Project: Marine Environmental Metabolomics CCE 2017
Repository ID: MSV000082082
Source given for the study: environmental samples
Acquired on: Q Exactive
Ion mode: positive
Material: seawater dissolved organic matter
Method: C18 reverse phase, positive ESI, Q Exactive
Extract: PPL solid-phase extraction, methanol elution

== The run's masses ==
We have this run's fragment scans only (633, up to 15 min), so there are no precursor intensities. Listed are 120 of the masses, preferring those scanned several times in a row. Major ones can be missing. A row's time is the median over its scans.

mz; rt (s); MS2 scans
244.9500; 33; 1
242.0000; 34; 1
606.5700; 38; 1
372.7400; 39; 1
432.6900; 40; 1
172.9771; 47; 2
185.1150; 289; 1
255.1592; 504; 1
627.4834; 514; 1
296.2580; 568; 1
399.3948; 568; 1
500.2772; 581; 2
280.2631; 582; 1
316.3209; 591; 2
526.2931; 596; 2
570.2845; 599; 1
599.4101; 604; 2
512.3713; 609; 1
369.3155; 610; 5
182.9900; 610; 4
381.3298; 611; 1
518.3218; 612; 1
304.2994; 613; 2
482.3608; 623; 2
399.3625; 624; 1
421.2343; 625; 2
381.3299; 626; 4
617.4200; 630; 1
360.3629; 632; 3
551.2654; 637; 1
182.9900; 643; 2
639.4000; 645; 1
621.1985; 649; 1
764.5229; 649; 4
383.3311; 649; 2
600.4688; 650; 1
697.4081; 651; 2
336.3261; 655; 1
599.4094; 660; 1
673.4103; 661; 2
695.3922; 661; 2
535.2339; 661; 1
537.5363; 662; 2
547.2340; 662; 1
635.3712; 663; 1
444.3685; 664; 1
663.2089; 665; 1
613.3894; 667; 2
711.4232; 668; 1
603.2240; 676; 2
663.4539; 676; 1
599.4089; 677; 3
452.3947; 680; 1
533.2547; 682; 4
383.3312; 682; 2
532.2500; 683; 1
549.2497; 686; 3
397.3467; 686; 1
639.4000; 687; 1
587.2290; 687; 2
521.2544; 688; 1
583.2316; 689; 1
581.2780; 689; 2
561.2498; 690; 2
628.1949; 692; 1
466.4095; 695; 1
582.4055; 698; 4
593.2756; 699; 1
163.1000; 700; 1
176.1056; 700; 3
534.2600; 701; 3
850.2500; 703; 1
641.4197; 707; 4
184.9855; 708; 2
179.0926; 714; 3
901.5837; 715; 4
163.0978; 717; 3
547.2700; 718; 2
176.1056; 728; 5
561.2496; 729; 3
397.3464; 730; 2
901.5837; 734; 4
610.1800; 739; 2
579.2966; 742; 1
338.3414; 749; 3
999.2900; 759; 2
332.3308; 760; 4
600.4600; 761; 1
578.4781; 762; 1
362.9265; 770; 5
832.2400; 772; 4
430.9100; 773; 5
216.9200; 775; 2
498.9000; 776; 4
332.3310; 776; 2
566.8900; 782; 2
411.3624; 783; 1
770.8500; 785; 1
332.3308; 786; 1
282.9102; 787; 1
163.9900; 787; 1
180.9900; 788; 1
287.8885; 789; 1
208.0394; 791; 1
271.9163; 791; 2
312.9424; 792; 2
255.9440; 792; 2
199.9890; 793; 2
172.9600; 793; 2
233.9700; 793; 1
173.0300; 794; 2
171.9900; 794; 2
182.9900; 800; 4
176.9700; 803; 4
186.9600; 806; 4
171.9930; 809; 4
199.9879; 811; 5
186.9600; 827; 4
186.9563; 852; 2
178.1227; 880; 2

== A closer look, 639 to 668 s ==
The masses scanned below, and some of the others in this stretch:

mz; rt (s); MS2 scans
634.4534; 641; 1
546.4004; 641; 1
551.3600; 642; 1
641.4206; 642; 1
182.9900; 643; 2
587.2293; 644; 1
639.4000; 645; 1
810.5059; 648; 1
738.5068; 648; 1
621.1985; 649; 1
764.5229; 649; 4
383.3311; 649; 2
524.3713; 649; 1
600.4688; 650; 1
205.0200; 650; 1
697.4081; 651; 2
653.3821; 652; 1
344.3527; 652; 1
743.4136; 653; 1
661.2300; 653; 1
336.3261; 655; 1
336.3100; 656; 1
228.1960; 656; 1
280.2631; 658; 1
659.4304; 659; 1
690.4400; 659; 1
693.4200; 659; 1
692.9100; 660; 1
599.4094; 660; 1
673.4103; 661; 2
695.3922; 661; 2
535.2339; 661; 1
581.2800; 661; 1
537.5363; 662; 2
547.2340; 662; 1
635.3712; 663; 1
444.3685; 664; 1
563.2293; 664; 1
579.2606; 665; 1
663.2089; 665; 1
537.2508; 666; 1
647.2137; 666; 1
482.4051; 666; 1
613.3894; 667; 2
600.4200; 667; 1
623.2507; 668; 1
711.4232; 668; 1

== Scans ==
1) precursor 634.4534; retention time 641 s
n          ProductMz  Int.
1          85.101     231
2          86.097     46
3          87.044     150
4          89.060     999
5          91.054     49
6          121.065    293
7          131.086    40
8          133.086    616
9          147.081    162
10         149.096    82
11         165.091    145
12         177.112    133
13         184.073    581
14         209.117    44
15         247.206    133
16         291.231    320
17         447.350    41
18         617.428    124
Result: Mass differences fit NH3 to 617.428. Low-mass fragments fit 133.086 C6H13O3+, 121.065 C8H9O+, 89.060 C4H9O2+, 87.044 C4H7O2+, 85.101 C6H13+. Formula: undetermined. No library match.

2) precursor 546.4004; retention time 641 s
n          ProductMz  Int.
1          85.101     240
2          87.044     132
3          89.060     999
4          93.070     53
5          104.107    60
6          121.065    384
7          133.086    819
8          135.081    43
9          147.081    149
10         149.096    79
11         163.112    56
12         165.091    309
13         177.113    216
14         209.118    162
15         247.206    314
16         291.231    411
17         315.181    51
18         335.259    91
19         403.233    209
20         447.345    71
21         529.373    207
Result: Fragment formulas: 291.231 C19H31O2+, 247.206 C17H27O+, 121.065 C8H9O+. The ion is C29H56NO8+.

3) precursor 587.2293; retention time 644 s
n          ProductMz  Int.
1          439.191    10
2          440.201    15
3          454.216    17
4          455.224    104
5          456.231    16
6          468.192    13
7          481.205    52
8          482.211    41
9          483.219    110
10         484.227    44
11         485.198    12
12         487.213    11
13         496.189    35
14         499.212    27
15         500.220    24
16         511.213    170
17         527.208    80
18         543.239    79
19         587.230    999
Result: Mass differences fit CO2 to 543.239, C2H4O2 to 527.208. Assigned ions: 543.239 C34H31N4O3+, 527.208 C33H27N4O3+, 511.213 C33H27N4O2+, 455.224 C31H27N4+. C35H31N4O5+; most likely C35H30N4O5 as [M+H]+. No structure assigned.

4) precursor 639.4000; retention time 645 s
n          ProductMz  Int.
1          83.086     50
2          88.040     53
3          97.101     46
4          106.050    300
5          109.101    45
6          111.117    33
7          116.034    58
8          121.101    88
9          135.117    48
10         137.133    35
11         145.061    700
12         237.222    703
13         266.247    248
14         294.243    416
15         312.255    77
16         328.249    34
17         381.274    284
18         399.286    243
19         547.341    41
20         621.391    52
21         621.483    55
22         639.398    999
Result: Candidate ion formulas, none certain: C37H55N2O7+ 0.62. Top candidate: [M+H]+ of C37H54N2O7. If C37H55N2O7+: fragments: 381.274 C21H37N2O4+, 294.243 C18H32NO2+, 266.247 C17H32NO+, 237.222 C16H29O+, 145.061 C5H9N2O3+, 106.050 C3H8NO3+. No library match.

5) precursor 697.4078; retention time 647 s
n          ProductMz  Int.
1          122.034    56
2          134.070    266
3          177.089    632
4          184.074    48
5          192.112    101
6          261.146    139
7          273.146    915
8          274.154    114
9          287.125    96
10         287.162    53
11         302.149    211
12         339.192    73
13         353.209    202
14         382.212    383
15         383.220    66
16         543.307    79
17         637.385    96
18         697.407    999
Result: Candidate ion formulas, none certain: C42H58NaO7+ 0.16. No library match.

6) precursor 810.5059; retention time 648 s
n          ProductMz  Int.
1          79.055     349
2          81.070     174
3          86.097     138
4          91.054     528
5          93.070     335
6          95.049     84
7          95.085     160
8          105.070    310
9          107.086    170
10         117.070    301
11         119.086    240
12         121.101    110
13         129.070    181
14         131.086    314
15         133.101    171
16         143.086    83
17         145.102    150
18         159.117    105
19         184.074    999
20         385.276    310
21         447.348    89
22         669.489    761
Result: Assigned product ions: 669.489 C45H65O4+, 184.074 C5H15NO4P+, 131.086 C10H11+, 93.070 C7H9+, 91.054 C7H7+, 79.055 C6H7+. The ion is C47H73NO8P+.

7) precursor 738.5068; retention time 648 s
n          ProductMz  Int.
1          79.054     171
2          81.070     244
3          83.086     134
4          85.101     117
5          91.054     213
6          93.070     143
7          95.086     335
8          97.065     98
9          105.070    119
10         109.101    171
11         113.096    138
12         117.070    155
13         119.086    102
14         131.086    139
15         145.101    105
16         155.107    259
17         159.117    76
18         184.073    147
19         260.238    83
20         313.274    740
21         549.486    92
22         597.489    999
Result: Peaks explained: 597.489 C39H65O4+, 313.274 C19H37O3+. The ion is C41H73NO8P+. Class: Glycerophospholipids.

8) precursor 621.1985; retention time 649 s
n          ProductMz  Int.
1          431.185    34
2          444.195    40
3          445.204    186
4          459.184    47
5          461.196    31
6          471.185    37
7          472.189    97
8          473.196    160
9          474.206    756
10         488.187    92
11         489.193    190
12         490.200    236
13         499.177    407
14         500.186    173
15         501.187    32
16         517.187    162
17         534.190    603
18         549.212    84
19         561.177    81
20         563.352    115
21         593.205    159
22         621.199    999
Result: Mass differences fit CO to 593.205, C2H4O2 to 561.177. Formula: undetermined. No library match.

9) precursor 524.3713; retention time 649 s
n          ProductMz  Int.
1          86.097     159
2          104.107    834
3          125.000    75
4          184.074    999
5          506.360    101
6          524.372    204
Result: Peaks explained: 506.360 C26H53NO6P+, 184.074 C5H15NO4P+, 104.107 C5H14NO+, 86.097 C5H12N+. lysophosphatidylcholine; LPC 18:0; C26H54NO7P; [M+H]+.

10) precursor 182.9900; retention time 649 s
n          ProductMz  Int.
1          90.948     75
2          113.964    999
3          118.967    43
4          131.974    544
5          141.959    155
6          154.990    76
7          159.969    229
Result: Reads as inorganic or metal-containing ion.

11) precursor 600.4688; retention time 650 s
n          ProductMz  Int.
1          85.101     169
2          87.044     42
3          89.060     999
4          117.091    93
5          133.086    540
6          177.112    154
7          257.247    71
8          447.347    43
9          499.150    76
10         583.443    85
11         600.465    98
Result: Assigned product ions: 177.112 C8H17O4+, 133.086 C6H13O3+, 89.060 C4H9O2+, 85.101 C6H13+. C30H66NO10+; most likely C30H62O10 as [M+NH4]+. No structure assigned.
Candidates for C30H62O10 [M+NH4]+, with the chance of each:
CCCCCCCCCCOCC(C)OCC(C)OCCOCCOCCOCCOCCOCCOCCO: 0.51
Polidocanol, CCCCCCCCCCCCOCCOCCOCCOCCOCCOCCOCCOCCOCCO: 0.03
other: 0.46

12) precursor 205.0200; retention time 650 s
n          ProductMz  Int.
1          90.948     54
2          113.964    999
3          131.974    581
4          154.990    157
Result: Reads as inorganic or metal-containing ion.

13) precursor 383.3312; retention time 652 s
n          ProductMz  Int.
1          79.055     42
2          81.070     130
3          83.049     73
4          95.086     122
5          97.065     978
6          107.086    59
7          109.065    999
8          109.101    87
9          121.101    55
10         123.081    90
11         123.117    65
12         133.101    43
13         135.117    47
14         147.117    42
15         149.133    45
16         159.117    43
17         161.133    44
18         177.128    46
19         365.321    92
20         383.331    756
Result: Assigned product ions: 365.321 C27H41+, 123.081 C8H11O+, 109.065 C7H9O+, 97.065 C6H9O+, 95.086 C7H11+, 81.070 C6H9+. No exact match. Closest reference: Brassicasterol, CC(C)C(C)C=CC(C)C1CCC2C3CC=C4CC(O)CCC4(C)C3CCC12C ([M+H]+ 399.3621), shifted by -16.0313 (-CH4). Formula C27H42O, [M+H]+. Treat the relationship as a lead only.

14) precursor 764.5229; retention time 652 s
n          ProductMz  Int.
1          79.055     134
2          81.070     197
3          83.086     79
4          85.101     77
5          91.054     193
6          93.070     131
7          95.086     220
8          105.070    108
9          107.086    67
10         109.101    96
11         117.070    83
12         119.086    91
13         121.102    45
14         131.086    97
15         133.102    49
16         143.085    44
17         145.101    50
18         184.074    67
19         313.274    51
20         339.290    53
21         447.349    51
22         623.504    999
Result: Peaks explained: 623.504 C41H67O4+, 95.086 C7H11+. The ion is C43H75NO8P+. Class: Glycerophospholipids.

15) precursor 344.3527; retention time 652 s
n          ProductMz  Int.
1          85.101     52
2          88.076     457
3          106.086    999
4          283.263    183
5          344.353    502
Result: Best ion formula, uncertain: C21H46NO2+.

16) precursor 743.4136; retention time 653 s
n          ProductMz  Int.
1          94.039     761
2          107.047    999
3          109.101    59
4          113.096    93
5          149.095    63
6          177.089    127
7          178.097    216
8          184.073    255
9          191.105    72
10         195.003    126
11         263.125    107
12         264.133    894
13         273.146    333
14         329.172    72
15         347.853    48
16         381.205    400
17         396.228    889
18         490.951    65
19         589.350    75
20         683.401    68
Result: Low-mass fragments fit 113.096 C7H13O+, 109.101 C8H13+. Candidate ion formulas, none certain: C43H60NaO9+ 0.19. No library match.

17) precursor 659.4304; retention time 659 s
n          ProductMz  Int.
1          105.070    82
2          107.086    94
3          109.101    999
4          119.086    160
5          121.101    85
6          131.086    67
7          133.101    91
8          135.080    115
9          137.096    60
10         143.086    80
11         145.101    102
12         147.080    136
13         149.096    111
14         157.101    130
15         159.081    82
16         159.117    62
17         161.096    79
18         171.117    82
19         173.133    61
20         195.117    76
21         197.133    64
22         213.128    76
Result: Assigned ions: 157.101 C12H13+, 147.080 C10H11O+, 119.086 C9H11+, 109.101 C8H13+. Neutral formula C42H58O6 ([M+H]+); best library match Fucoxanthin, SMILES CC(=O)OC1CC(C)(C)C(=C=CC(C)=CC=CC(C)=CC=CC=C(C)C=CC=C(C)C(=O)CC23OC2(C)CC(O)CC3(C)C)C(C)(O)C1.

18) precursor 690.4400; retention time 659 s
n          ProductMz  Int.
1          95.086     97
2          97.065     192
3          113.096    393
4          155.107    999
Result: Low-mass fragments fit 155.107 C9H15O2+, 113.096 C7H13O+, 97.065 C6H9O+, 95.086 C7H11+. Candidate ion formulas, none certain: C33H65NNaO12+ 0.38. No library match.

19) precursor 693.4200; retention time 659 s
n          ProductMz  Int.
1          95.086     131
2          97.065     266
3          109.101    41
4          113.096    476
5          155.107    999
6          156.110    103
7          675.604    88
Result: Fragment formulas: 155.107 C9H15O2+, 113.096 C7H13O+, 97.065 C6H9O+, 95.086 C7H11+. Best ion formula, uncertain: C38H61O11+.

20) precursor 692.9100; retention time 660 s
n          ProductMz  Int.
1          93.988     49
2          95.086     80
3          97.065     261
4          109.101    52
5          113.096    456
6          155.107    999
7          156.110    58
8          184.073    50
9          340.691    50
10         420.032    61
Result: Low-mass fragments fit 155.107 C9H15O2+, 113.096 C7H13O+, 109.101 C8H13+, 97.065 C6H9O+, 95.086 C7H11+. Formula: undetermined. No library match.

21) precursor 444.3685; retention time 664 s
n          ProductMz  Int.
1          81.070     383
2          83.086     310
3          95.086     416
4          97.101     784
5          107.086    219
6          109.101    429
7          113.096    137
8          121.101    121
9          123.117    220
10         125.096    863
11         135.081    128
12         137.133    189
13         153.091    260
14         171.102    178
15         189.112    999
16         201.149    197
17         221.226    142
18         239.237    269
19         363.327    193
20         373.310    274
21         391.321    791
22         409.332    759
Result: Fragments: 409.332 C25H45O4+, 391.321 C25H43O3+, 189.112 C9H17O4+, 125.096 C8H13O+, 109.101 C8H13+, 97.101 C7H13+. The ion is C25H50NO5+.

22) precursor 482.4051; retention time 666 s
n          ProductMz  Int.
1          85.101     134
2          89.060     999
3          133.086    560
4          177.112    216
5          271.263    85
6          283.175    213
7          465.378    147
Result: Fragment formulas: 465.378 C25H53O7+, 283.175 C12H27O7+. C25H56NO7+; most likely C25H52O7 as [M+NH4]+. No structure assigned.
Candidates for C25H52O7 [M+NH4]+, with the chance of each:
CCCCCCCCCCCCCOCCOCCOCCOCCOCCOCCO: 0.28
CCCCCCCCCCCC(C)OCCOCCOCCOCCOCCOCCO (in silico): 0.06
other: 0.66

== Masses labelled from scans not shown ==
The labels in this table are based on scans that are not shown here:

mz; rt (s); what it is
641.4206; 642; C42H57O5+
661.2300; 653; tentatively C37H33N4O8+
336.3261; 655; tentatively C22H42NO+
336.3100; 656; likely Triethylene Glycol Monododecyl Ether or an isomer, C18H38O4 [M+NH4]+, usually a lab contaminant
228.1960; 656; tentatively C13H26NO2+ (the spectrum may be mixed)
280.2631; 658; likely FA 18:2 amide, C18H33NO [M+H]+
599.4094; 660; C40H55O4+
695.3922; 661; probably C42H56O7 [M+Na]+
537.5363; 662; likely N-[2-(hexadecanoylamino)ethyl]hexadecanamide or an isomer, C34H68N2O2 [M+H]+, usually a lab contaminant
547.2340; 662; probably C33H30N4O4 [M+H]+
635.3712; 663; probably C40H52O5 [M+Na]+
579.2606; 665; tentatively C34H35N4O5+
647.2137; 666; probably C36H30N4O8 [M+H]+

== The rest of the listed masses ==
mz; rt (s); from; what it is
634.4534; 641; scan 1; no label
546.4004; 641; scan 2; C29H56NO8+
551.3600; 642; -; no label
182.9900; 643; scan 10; probably an inorganic or metal-containing ion
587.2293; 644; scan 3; probably C35H30N4O5 [M+H]+
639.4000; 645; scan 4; no label
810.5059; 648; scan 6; C47H73NO8P+
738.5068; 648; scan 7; C41H73NO8P+
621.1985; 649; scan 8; no label
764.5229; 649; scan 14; C43H75NO8P+
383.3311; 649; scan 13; probably C27H42O [M+H]+
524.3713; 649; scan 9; LPC 18:0, C26H54NO7P [M+H]+
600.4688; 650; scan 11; probably C30H62O10 [M+NH4]+
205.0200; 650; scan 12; probably an inorganic or metal-containing ion
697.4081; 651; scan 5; no label
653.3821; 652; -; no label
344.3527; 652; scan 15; tentatively C21H46NO2+
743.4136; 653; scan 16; no label
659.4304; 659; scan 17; putatively Fucoxanthin, C42H58O6 [M+H]+
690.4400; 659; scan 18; no label
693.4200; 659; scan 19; tentatively C38H61O11+
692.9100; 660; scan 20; no label
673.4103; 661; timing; probably [M+H]+ of the molecule that gives 695.3922 (C42H56O7)
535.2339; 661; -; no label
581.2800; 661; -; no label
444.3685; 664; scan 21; C25H50NO5+
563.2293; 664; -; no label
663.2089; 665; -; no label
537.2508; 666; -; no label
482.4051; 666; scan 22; probably C25H52O7 [M+NH4]+
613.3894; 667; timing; probably [M+H]+ of the molecule that gives 635.3712 (C40H52O5)
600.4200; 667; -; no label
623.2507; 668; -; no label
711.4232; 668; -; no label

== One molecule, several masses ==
- At 661 s, 2 masses probably come from one molecule, C42H56O7: 695.3922 [M+Na]+ and 673.4103 [M+H]+.
- At 663 s, 2 masses probably come from one molecule, C40H52O5: 635.3712 [M+Na]+ and 613.3894 [M+H]+.